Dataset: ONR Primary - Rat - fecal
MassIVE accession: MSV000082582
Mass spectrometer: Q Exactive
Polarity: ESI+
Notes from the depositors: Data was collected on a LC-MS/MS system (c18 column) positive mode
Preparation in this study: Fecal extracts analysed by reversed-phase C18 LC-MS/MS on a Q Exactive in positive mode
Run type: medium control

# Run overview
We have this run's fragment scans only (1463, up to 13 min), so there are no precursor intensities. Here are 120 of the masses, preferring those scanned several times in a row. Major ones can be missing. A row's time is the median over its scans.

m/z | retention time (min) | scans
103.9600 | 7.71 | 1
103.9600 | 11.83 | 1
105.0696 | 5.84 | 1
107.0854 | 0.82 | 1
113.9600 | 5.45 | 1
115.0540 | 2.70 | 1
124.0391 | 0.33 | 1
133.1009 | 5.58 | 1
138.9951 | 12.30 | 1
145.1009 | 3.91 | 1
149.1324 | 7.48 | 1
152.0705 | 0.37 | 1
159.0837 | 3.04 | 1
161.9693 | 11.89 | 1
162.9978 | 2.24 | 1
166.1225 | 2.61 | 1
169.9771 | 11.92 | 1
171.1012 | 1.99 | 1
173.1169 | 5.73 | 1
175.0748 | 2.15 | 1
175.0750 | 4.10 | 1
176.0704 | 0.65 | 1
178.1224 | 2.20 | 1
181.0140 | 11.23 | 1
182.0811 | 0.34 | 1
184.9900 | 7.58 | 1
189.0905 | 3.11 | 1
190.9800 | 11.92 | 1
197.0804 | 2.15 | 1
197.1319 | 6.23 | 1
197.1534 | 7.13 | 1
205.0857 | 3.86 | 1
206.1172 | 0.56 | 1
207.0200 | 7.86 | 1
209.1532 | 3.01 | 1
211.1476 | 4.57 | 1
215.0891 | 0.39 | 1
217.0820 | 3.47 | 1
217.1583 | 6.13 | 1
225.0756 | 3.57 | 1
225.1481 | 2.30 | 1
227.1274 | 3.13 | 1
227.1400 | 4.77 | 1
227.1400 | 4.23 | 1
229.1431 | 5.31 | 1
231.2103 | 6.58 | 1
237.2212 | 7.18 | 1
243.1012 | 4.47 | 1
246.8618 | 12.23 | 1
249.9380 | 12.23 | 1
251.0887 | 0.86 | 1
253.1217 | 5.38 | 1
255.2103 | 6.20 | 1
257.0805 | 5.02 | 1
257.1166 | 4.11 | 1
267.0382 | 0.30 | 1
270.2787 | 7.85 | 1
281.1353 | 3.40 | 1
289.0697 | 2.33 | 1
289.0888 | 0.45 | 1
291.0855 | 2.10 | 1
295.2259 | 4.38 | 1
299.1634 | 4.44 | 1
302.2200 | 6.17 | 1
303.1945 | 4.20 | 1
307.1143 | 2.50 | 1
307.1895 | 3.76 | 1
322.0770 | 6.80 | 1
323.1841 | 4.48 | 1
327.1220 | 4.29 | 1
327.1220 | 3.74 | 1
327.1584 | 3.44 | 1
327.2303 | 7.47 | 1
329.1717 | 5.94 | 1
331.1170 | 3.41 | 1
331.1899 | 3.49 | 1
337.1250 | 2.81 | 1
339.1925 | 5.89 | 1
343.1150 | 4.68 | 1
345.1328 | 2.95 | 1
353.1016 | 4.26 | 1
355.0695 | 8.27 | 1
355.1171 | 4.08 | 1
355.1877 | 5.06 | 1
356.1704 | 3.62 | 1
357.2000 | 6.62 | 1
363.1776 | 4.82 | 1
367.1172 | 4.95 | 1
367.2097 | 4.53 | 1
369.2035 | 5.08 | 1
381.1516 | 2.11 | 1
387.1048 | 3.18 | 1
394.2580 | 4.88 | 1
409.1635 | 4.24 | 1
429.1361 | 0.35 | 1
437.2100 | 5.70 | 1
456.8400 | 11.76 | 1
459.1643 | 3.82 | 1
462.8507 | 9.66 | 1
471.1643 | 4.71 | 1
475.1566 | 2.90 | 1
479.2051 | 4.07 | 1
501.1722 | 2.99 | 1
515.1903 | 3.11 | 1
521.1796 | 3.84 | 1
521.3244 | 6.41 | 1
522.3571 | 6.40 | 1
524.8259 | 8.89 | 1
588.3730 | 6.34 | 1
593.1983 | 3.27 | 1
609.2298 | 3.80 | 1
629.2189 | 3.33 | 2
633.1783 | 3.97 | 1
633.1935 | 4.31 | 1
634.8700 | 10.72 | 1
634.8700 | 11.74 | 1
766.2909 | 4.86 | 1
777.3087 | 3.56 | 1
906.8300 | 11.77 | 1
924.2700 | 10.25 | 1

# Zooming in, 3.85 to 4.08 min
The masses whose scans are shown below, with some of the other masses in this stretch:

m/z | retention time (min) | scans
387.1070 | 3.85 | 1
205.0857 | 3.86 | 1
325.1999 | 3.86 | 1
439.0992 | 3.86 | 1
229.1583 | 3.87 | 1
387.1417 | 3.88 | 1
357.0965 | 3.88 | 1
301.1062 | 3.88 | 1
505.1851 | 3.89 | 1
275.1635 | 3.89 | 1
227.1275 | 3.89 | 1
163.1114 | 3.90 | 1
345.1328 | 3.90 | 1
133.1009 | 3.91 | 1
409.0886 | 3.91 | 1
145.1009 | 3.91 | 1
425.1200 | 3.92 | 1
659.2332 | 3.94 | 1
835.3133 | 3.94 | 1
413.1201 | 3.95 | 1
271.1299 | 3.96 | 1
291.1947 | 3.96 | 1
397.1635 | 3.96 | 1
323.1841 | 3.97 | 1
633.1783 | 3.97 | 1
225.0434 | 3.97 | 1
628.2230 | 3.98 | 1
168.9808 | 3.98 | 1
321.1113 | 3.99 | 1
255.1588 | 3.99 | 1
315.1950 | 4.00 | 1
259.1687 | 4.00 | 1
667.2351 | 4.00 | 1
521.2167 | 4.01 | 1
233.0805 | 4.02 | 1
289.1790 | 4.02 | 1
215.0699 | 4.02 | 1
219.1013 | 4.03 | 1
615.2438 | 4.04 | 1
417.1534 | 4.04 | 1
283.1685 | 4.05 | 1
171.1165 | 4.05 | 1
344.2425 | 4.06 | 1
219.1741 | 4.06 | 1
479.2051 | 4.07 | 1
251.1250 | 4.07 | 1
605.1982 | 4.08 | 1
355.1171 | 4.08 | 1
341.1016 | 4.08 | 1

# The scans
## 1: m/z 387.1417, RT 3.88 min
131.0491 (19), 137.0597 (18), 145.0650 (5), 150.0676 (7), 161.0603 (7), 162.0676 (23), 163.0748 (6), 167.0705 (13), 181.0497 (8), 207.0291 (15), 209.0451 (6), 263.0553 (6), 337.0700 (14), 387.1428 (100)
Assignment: Likely calcium adduct ion: CaC13H28N2O7Na+.

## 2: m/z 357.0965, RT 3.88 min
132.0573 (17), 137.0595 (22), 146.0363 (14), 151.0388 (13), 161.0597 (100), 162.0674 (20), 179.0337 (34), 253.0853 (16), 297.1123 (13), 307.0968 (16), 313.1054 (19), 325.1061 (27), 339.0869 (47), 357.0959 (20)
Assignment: Level 4: C19H17O7+.
Assigned peaks: 132.0573: C9H8O+•; 137.0595: C8H9O2+; 146.0363: C9H6O2+•; 151.0388: C8H7O3+; 161.0597: C10H9O2+; 162.0674: C10H10O2+•; 179.0337: C9H7O4+; 253.0853: C16H13O3+; 339.0869: C19H15O6+ loss of H2O; 357.0959: C19H17O7+ (precursor)

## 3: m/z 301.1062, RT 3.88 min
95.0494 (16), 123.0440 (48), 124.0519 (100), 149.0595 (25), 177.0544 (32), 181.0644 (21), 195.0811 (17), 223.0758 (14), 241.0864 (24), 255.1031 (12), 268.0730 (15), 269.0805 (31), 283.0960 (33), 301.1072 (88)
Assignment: Likely formula C17H16O5 ([M+H]+, ion C17H17O5+).
Candidates for C17H16O5 [M+H]+, with the chance of each: 0.42 COc1cc(C=C(C=O)Oc2ccccc2OC)ccc1O; 0.03 2,3-bis(4-hydroxy-3-methoxyphenyl)prop-2-enal, COc1cc(C=C(C=O)c2ccc(O)c(OC)c2)ccc1O; 0.55 none of these
Assigned peaks: 95.0494: C6H7O+; 123.0440: C7H7O2+; 124.0519: C7H8O2+•; 149.0595: C9H9O2+; 177.0544: C10H9O3+; 181.0644: C13H9O+; 195.0811: C14H11O+; 223.0758: C15H11O2+ loss of C2H6O3; 241.0864: C15H13O3+ loss of C2H4O2; 268.0730: C16H12O4+•; 269.0805: C16H13O4+ loss of CH4O; 283.0960: C17H15O4+ loss of H2O; 301.1072: C17H17O5+ (precursor)

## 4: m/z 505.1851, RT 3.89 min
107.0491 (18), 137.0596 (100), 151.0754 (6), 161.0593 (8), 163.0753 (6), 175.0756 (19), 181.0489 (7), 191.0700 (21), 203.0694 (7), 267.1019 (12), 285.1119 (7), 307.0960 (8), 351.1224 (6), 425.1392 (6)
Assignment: The ion is C29H29O8+. This scan alone may not settle the call.
Assigned peaks: 107.0491: C7H7O+; 137.0596: C8H9O2+; 151.0754: C9H11O2+; 161.0593: C10H9O2+; 163.0753: C10H11O2+; 175.0756: C11H11O2+; 181.0489: C9H9O4+; 191.0700: C11H11O3+; 203.0694: C12H11O3+; 267.1019: C17H15O3+; 285.1119: C17H17O4+; 307.0960: C19H15O4+; 351.1224: C21H19O5+; 425.1392: C27H21O5+

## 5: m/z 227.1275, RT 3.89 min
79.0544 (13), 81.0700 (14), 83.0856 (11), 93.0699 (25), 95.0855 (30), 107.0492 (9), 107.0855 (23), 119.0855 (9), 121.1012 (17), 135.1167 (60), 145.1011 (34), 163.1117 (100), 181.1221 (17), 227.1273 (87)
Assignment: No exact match. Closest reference: Dodecanedioic acid, O=C(O)CCCCCCCCCCC(=O)O ([M+H]+ 231.1591), shifted by -4.0313 (-H4). That gives C12H18O4 ([M+H]+). Treat the relationship as a lead only.
Assigned peaks: 79.0544: C6H7+; 81.0700: C6H9+; 83.0856: C6H11+; 93.0699: C7H9+; 95.0855: C7H11+; 107.0492: C7H7O+; 107.0855: C8H11+; 119.0855: C9H11+; 121.1012: C9H13+; 135.1167: C10H15+ loss of C2H4O4; 145.1011: C11H13+; 163.1117: C11H15O+ loss of CH2O2 + H2O; 181.1221: C11H17O2+ loss of CH2O2; 227.1273: C12H19O4+ (precursor)

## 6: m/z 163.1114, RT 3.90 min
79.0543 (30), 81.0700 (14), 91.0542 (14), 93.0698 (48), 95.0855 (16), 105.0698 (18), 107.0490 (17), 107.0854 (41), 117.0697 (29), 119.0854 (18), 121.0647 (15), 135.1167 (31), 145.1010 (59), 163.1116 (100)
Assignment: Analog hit: Dihydrojasmonic Acid | CCCCCC1C(=O)CCC1CC(=O)O | [M+H-2H2O]+ | delta -14.0157 | -CH2. That gives C11H15O+. Treat the relationship as a lead only.
Assigned peaks: 79.0543: C6H7+ loss of C5H8O; 81.0700: C6H9+ loss of C5H6O; 91.0542: C7H7+ loss of C4H8O; 93.0698: C7H9+ loss of C4H6O; 95.0855: C7H11+ loss of C4H4O; 105.0698: C8H9+ loss of C3H6O; 107.0490: C7H7O+ loss of C4H8; 107.0854: C8H11+ loss of C3H4O; 117.0697: C9H9+ loss of C2H6O; 119.0854: C9H11+ loss of C2H4O; 121.0647: C8H9O+ loss of C3H6; 135.1167: C10H15+ loss of CO; 145.1010: C11H13+ loss of H2O; 163.1116: C11H15O+ (precursor)

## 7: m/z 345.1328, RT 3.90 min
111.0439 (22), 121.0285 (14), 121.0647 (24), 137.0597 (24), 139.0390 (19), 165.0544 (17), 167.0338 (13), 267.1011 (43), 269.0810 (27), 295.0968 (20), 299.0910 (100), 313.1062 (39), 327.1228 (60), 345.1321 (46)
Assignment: Likely formula C19H20O6 ([M+H]+, ion C19H21O6+).
Assigned peaks: 111.0439: C6H7O2+; 121.0285: C7H5O2+; 121.0647: C8H9O+; 137.0597: C8H9O2+; 139.0390: C7H7O3+; 165.0544: C9H9O3+; 167.0338: C8H7O4+; 267.1011: C17H15O3+ loss of C2H6O3; 269.0810: C16H13O4+ loss of C3H8O2; 295.0968: C18H15O4+; 299.0910: C17H15O5+ loss of C2H6O; 313.1062: C18H17O5+ loss of CH4O; 327.1228: C19H19O5+ loss of H2O; 345.1321: C19H21O6+ (precursor)

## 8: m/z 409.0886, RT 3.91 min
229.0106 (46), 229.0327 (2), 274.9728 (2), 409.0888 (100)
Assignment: Likely formula C20H18O8 ([M+Na]+, ion C20H18NaO8+). Class: Coumarinolignans.
Assigned peaks: 229.0106: C10H6NaO5+; 229.0327: C7H10NaO7+; 409.0888: C20H18NaO8+ (precursor)

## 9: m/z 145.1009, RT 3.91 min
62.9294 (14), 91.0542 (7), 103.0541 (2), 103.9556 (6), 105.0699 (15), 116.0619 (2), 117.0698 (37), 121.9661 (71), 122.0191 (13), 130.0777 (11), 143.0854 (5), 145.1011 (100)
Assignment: The ion is C11H13+.

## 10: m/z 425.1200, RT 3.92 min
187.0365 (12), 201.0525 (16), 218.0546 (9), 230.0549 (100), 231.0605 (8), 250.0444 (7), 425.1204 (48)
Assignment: Likely formula C21H22O8 ([M+Na]+, ion C21H22NaO8+). Class: Organooxygen compounds.
Candidates for C21H22O8 [M+Na]+, with the chance of each: 0.20 COc1cc(C(=O)C(CO)Oc2c(OC)cc(C=CC=O)cc2OC)ccc1O (in silico); 0.80 none of these
Assigned peaks: 187.0365: C9H8NaO3+; 201.0525: C10H10NaO3+; 230.0549: C11H11NaO4+•; 425.1204: C21H22NaO8+ (precursor)

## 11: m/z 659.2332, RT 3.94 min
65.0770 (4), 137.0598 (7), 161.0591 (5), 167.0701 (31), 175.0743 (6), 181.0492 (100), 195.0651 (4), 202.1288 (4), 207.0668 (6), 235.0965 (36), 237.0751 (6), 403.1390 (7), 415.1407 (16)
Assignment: Tentative composition C33H39O14+.
Assigned peaks: 137.0598: C8H9O2+; 161.0591: C10H9O2+; 167.0701: C9H11O3+; 181.0492: C9H9O4+; 195.0651: C10H11O4+; 235.0965: C13H15O4+; 237.0751: C12H13O5+; 403.1390: C21H23O8+

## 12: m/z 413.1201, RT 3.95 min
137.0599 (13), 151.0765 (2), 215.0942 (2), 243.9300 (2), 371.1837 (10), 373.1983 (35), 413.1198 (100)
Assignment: Tentative composition C20H22NaO8+. Another ion of the same compound would help confirm this.

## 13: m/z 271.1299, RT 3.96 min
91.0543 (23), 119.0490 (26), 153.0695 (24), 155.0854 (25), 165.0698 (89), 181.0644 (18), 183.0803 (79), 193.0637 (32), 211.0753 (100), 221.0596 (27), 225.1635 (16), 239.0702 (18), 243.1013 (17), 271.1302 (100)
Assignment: The ion is C15H20NaO3+. Another ion of the same compound would help confirm this.
Assigned peaks: 91.0543: C7H7+; 119.0490: C8H7O+; 153.0695: C12H9+; 155.0854: C12H11+; 165.0698: C13H9+; 183.0803: C13H11O+; 271.1302: C15H20NaO3+ (precursor)

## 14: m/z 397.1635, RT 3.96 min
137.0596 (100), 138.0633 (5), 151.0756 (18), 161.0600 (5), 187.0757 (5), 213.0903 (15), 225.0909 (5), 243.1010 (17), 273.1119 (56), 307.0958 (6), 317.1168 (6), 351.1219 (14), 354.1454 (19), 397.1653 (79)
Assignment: The ion is C23H25O6+.
Assigned peaks: 137.0596: C8H9O2+; 151.0756: C9H11O2+; 161.0600: C10H9O2+; 187.0757: C12H11O2+; 213.0903: C14H13O2+; 225.0909: C15H13O2+; 243.1010: C15H15O3+; 273.1119: C16H17O4+; 307.0958: C19H15O4+ loss of C4H10O2; 317.1168: C21H17O3+; 351.1219: C21H19O5+ loss of C2H6O; 354.1454: C21H22O5+•; 397.1653: C23H25O6+ (precursor)

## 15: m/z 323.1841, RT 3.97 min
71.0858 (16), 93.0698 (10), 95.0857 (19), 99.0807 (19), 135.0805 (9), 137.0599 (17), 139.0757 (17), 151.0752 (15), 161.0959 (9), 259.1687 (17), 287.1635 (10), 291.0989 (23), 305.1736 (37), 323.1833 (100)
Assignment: Tentative composition C18H27O5+.
Candidates for C18H26O5 [M+H]+, with the chance of each: 0.12 CC=CCC1C(=O)OC2OC3(C)CCC4C(C)CCC1C24OO3; 0.88 none of these
Assigned peaks: 71.0858: C5H11+; 93.0698: C7H9+; 95.0857: C7H11+; 99.0807: C6H11O+; 135.0805: C9H11O+; 137.0599: C8H9O2+; 139.0757: C8H11O2+; 151.0752: C9H11O2+; 161.0959: C11H13O+; 259.1687: C17H23O2+ loss of CH2O2 + H2O; 287.1635: C18H23O3+ loss of 2 H2O; 305.1736: C18H25O4+ loss of H2O; 323.1833: C18H27O5+ (precursor)

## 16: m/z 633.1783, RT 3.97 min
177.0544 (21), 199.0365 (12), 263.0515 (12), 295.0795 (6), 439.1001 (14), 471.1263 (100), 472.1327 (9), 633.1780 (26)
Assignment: Likely formula C28H34O15 ([M+Na]+, ion C28H34NaO15+).
Candidates for C28H34O15 [M+Na]+, with the chance of each: 0.15 COC(=O)CC1C(C(=O)OC)=COC(OC2OC(CO)C(O)C(O)C2O)C1=CCOC(=O)C=Cc1ccc(O)c(OC)c1 (in silico); 0.85 none of these
Assigned peaks: 177.0544: C10H9O3+; 199.0365: C10H8NaO3+; 295.0795: C12H16NaO7+; 439.1001: C21H20NaO9+; 471.1263: C22H24NaO10+; 633.1780: C28H34NaO15+ (precursor)

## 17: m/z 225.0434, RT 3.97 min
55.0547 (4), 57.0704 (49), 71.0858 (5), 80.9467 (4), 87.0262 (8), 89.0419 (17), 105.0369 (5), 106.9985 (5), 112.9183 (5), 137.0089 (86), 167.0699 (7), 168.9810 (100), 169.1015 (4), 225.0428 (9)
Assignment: Tentative composition C8H17OS3+.
Candidates for C8H16OS3 [M+H]+, with the chance of each: 0.08 CC1(C)CS(=O)CC(C)(C)SS1 (in silico); 0.05 Foetisulfide A, CCC(C)SSCC=C[S+](C)[O-]; 0.04 CC1(C)CS(=O)C(C)(C)CSS1 (in silico); 0.03 CC1(C)CSSCC(C)(C)S1=O (in silico); 0.80 none of these
Assigned peaks: 55.0547: C4H7+; 57.0704: C4H9+; 71.0858: C5H11+; 87.0262: C4H7S+; 89.0419: C4H9S+; 105.0369: C4H9OS+; 106.9985: C3H7S2+; 137.0089: C4H9OS2+ loss of C4H8S; 168.9810: C4H9OS3+ loss of C4H8; 225.0428: C8H17OS3+ (precursor)

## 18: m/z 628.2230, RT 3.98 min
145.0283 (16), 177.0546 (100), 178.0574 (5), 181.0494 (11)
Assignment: Comes out with scan 16, and together they fit one molecule, C28H34O15, as [M+Na]+ there and [M+NH4]+ here. The ion is then C28H38NO15+.
Assigned peaks: 145.0283: C9H5O2+; 177.0546: C10H9O3+; 181.0494: C9H9O4+

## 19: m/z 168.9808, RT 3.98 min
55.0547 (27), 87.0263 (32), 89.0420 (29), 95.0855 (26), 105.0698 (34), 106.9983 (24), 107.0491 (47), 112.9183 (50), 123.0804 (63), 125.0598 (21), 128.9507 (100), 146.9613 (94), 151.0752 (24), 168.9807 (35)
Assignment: Losses from the precursor: C4H8 to 112.9183.

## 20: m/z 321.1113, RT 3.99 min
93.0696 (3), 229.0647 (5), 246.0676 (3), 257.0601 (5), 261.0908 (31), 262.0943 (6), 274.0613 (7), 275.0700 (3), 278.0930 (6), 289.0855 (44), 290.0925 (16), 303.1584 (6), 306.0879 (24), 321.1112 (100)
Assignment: The ion is C20H17O4+.
Assigned peaks: 93.0696: C7H9+; 229.0647: C17H9O+ loss of C3H8O3; 261.0908: C18H13O2+ loss of C2H4O2; 275.0700: C18H11O3+ loss of C2H6O; 278.0930: C18H14O3+•; 289.0855: C19H13O3+ loss of CH4O; 306.0879: C19H14O4+•; 321.1112: C20H17O4+ (precursor)

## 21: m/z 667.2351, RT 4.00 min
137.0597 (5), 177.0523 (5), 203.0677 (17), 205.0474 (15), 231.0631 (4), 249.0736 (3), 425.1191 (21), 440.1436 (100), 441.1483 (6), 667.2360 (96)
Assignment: Tentatively COc1cc(C(O)C(CO)Oc2c(OC)cc(C3OCC4C(c5cc(OC)c(O)c(OC)c5)OCC34)cc2OC)cc(OC)c1O or a related isomer (C33H40O13, [M+Na]+). Class: Furanoid lignans.
Candidates for C33H40O13 [M+Na]+, with the chance of each: 0.23 COc1cc(C(O)C(CO)Oc2c(OC)cc(C3OCC4C(c5cc(OC)c(O)c(OC)c5)OCC34)cc2OC)cc(OC)c1O; 0.13 COc1cc(C2OCC3C(c4cc(OC)c(OC(CO)C(O)c5ccc(OC)c(O)c5OC)c(OC)c4)OCC23)cc(OC)c1O; 0.64 none of these
Assigned peaks: 137.0597: C8H9O2+; 177.0523: C8H10NaO3+; 203.0677: C10H12NaO3+; 205.0474: C9H10NaO4+; 231.0631: C11H12NaO4+; 425.1191: C21H22NaO8+; 440.1436: C22H25NaO8+•; 667.2360: C33H40NaO13+ (precursor)

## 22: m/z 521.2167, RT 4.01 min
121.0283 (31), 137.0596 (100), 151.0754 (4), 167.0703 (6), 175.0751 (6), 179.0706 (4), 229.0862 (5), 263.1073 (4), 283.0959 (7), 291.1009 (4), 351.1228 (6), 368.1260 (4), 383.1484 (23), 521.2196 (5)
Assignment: Tentative composition C30H33O8+.
Assigned peaks: 121.0283: C7H5O2+; 137.0596: C8H9O2+; 151.0754: C9H11O2+; 167.0703: C9H11O3+; 175.0751: C11H11O2+; 179.0706: C10H11O3+; 229.0862: C14H13O3+; 263.1073: C18H15O2+; 283.0959: C17H15O4+; 291.1009: C19H15O3+; 351.1228: C21H19O5+; 383.1484: C22H23O6+; 521.2196: C30H33O8+ (precursor)

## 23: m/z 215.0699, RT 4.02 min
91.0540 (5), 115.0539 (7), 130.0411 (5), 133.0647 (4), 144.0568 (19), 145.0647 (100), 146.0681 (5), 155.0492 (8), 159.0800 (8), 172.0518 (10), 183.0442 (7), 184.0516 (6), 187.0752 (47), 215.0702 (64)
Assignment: The ion is C13H11O3+.
Assigned peaks: 91.0540: C7H7+; 115.0539: C9H7+; 133.0647: C9H9O+ loss of C4H2O2; 144.0568: C10H8O+•; 145.0647: C10H9O+ loss of C3H2O2; 155.0492: C11H7O+ loss of C2H4O2; 159.0800: C11H11O+ loss of C2O2; 172.0518: C11H8O2+•; 183.0442: C12H7O2+ loss of CH4O; 187.0752: C12H11O2+ loss of CO; 215.0702: C13H11O3+ (precursor)

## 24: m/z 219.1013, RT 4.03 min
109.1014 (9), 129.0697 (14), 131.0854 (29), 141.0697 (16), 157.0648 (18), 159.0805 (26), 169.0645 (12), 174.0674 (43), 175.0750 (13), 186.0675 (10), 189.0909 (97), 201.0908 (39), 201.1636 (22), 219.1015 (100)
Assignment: The ion is C13H15O3+.
Assigned peaks: 129.0697: C10H9+ loss of C3H6O3; 131.0854: C10H11+ loss of C3H4O3; 141.0697: C11H9+ loss of C2H6O3; 157.0648: C11H9O+ loss of C2H6O2; 159.0805: C11H11O+ loss of C2H4O2; 169.0645: C12H9O+; 174.0674: C11H10O2+•; 175.0750: C11H11O2+ loss of C2H4O; 186.0675: C12H10O2+•; 189.0909: C12H13O2+ loss of CH2O; 201.0908: C13H13O2+ loss of H2O; 219.1015: C13H15O3+ (precursor)

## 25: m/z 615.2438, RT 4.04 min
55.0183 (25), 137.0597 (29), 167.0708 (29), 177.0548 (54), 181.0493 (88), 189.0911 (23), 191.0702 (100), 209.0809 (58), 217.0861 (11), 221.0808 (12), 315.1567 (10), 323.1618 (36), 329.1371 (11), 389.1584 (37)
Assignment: Likely formula C32H38O12 ([M+H]+, ion C32H39O12+). Class: Furanoid lignans.
Candidates for C32H38O12 [M+H]+, with the chance of each: 0.18 buddlenol C, COc1cc(C(O)C(CO)Oc2c(OC)cc(C3OCC4C(c5cc(OC)c(O)c(OC)c5)OCC34)cc2OC)ccc1O; 0.82 none of these
Assigned peaks: 55.0183: C3H3O+; 137.0597: C8H9O2+; 167.0708: C9H11O3+; 177.0548: C10H9O3+; 181.0493: C9H9O4+; 189.0911: C12H13O2+; 191.0702: C11H11O3+; 209.0809: C11H13O4+; 217.0861: C13H13O3+; 221.0808: C12H13O4+; 329.1371: C19H21O5+; 389.1584: C21H25O7+

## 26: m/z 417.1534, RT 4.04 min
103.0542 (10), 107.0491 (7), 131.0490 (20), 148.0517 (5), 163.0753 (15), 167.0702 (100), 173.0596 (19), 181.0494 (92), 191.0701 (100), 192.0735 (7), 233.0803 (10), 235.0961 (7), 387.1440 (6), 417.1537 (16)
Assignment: The ion is C22H25O8+. Class: Furanoid lignans.
Assigned peaks: 103.0542: C8H7+; 107.0491: C7H7O+; 131.0490: C9H7O+; 163.0753: C10H11O2+; 167.0702: C9H11O3+; 173.0596: C11H9O2+; 181.0494: C9H9O4+; 191.0701: C11H11O3+; 233.0803: C13H13O4+; 235.0961: C13H15O4+; 387.1440: C21H23O7+ loss of CH2O; 417.1537: C22H25O8+ (precursor)

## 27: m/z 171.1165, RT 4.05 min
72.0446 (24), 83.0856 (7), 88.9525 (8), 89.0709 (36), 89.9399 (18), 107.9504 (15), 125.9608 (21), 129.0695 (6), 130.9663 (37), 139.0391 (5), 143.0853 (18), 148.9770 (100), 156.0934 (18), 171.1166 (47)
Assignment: Tentative composition C13H15+. Another ion of the same compound would help confirm this. Some main peaks are unassigned, so the spectrum may be mixed.

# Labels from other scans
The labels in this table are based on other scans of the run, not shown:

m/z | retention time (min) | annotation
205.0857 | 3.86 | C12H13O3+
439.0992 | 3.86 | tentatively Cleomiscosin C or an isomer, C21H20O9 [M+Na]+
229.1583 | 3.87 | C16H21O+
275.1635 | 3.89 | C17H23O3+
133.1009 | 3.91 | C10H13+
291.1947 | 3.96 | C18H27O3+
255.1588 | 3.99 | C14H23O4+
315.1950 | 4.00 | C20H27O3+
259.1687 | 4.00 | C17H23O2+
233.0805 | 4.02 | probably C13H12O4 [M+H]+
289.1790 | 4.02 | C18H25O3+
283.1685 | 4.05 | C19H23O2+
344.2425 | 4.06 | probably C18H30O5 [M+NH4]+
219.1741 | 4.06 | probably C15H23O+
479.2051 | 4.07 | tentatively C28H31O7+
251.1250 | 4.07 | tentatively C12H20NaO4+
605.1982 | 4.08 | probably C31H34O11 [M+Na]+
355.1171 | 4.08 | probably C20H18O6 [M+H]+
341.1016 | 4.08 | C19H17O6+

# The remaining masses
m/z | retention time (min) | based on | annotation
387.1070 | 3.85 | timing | probably [M+H]+ of the molecule that gives 409.0886 (C20H18O8)
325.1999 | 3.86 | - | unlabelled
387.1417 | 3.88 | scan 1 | probably a calcium adduct ion
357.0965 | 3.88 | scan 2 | C19H17O7+
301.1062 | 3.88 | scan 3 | probably C17H16O5 [M+H]+
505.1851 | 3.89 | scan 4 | probably C29H29O8+
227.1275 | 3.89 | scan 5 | probably C12H18O4 [M+H]+
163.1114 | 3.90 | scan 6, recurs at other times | C11H15O+ (perhaps background, or a peak's tail)
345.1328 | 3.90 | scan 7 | probably C19H20O6 [M+H]+
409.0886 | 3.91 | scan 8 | probably C20H18O8 [M+Na]+
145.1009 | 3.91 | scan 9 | probably C11H13+
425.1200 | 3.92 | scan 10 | probably C21H22O8 [M+Na]+
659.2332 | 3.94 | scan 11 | tentatively C33H39O14+
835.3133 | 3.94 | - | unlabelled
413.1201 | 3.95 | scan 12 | tentatively C20H22NaO8+
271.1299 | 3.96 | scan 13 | probably C15H20NaO3+
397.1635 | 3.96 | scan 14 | C23H25O6+
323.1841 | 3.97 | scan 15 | tentatively C18H27O5+
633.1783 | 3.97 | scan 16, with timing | probably [M+Na]+ of the molecule that gives 628.2230 (C28H34O15)
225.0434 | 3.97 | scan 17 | tentatively C8H17OS3+
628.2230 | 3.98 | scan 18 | probably C28H34O15 [M+NH4]+
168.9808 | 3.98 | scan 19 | unlabelled
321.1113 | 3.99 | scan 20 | C20H17O4+
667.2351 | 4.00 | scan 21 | tentatively COc1cc(C(O)C(CO)Oc2c(OC)cc(C3OCC4C(c5cc(OC)c(O)c(OC)c5)OCC34)cc2OC)cc(OC)c1O or an isomer, C33H40O13 [M+Na]+
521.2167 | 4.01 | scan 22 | tentatively C30H33O8+
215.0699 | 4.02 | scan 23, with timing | probably [M+H-H2O]+ of the molecule that gives 233.0805 (C13H12O4)
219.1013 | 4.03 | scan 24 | C13H15O3+
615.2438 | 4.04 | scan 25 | probably C32H38O12 [M+H]+
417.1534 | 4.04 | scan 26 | C22H25O8+
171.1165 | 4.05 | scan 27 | tentatively C13H15+ (the spectrum may be mixed)

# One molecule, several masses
- At 3.91 min, 2 masses probably come from one molecule, C20H18O8: 409.0886 [M+Na]+ and 387.1070 [M+H]+.
- At 3.98 min, 2 masses probably come from one molecule, C28H34O15: 628.2230 [M+NH4]+ and 633.1783 [M+Na]+.
- At 4.02 min, 2 masses probably come from one molecule, C13H12O4: 233.0805 [M+H]+ and 215.0699 [M+H-H2O]+.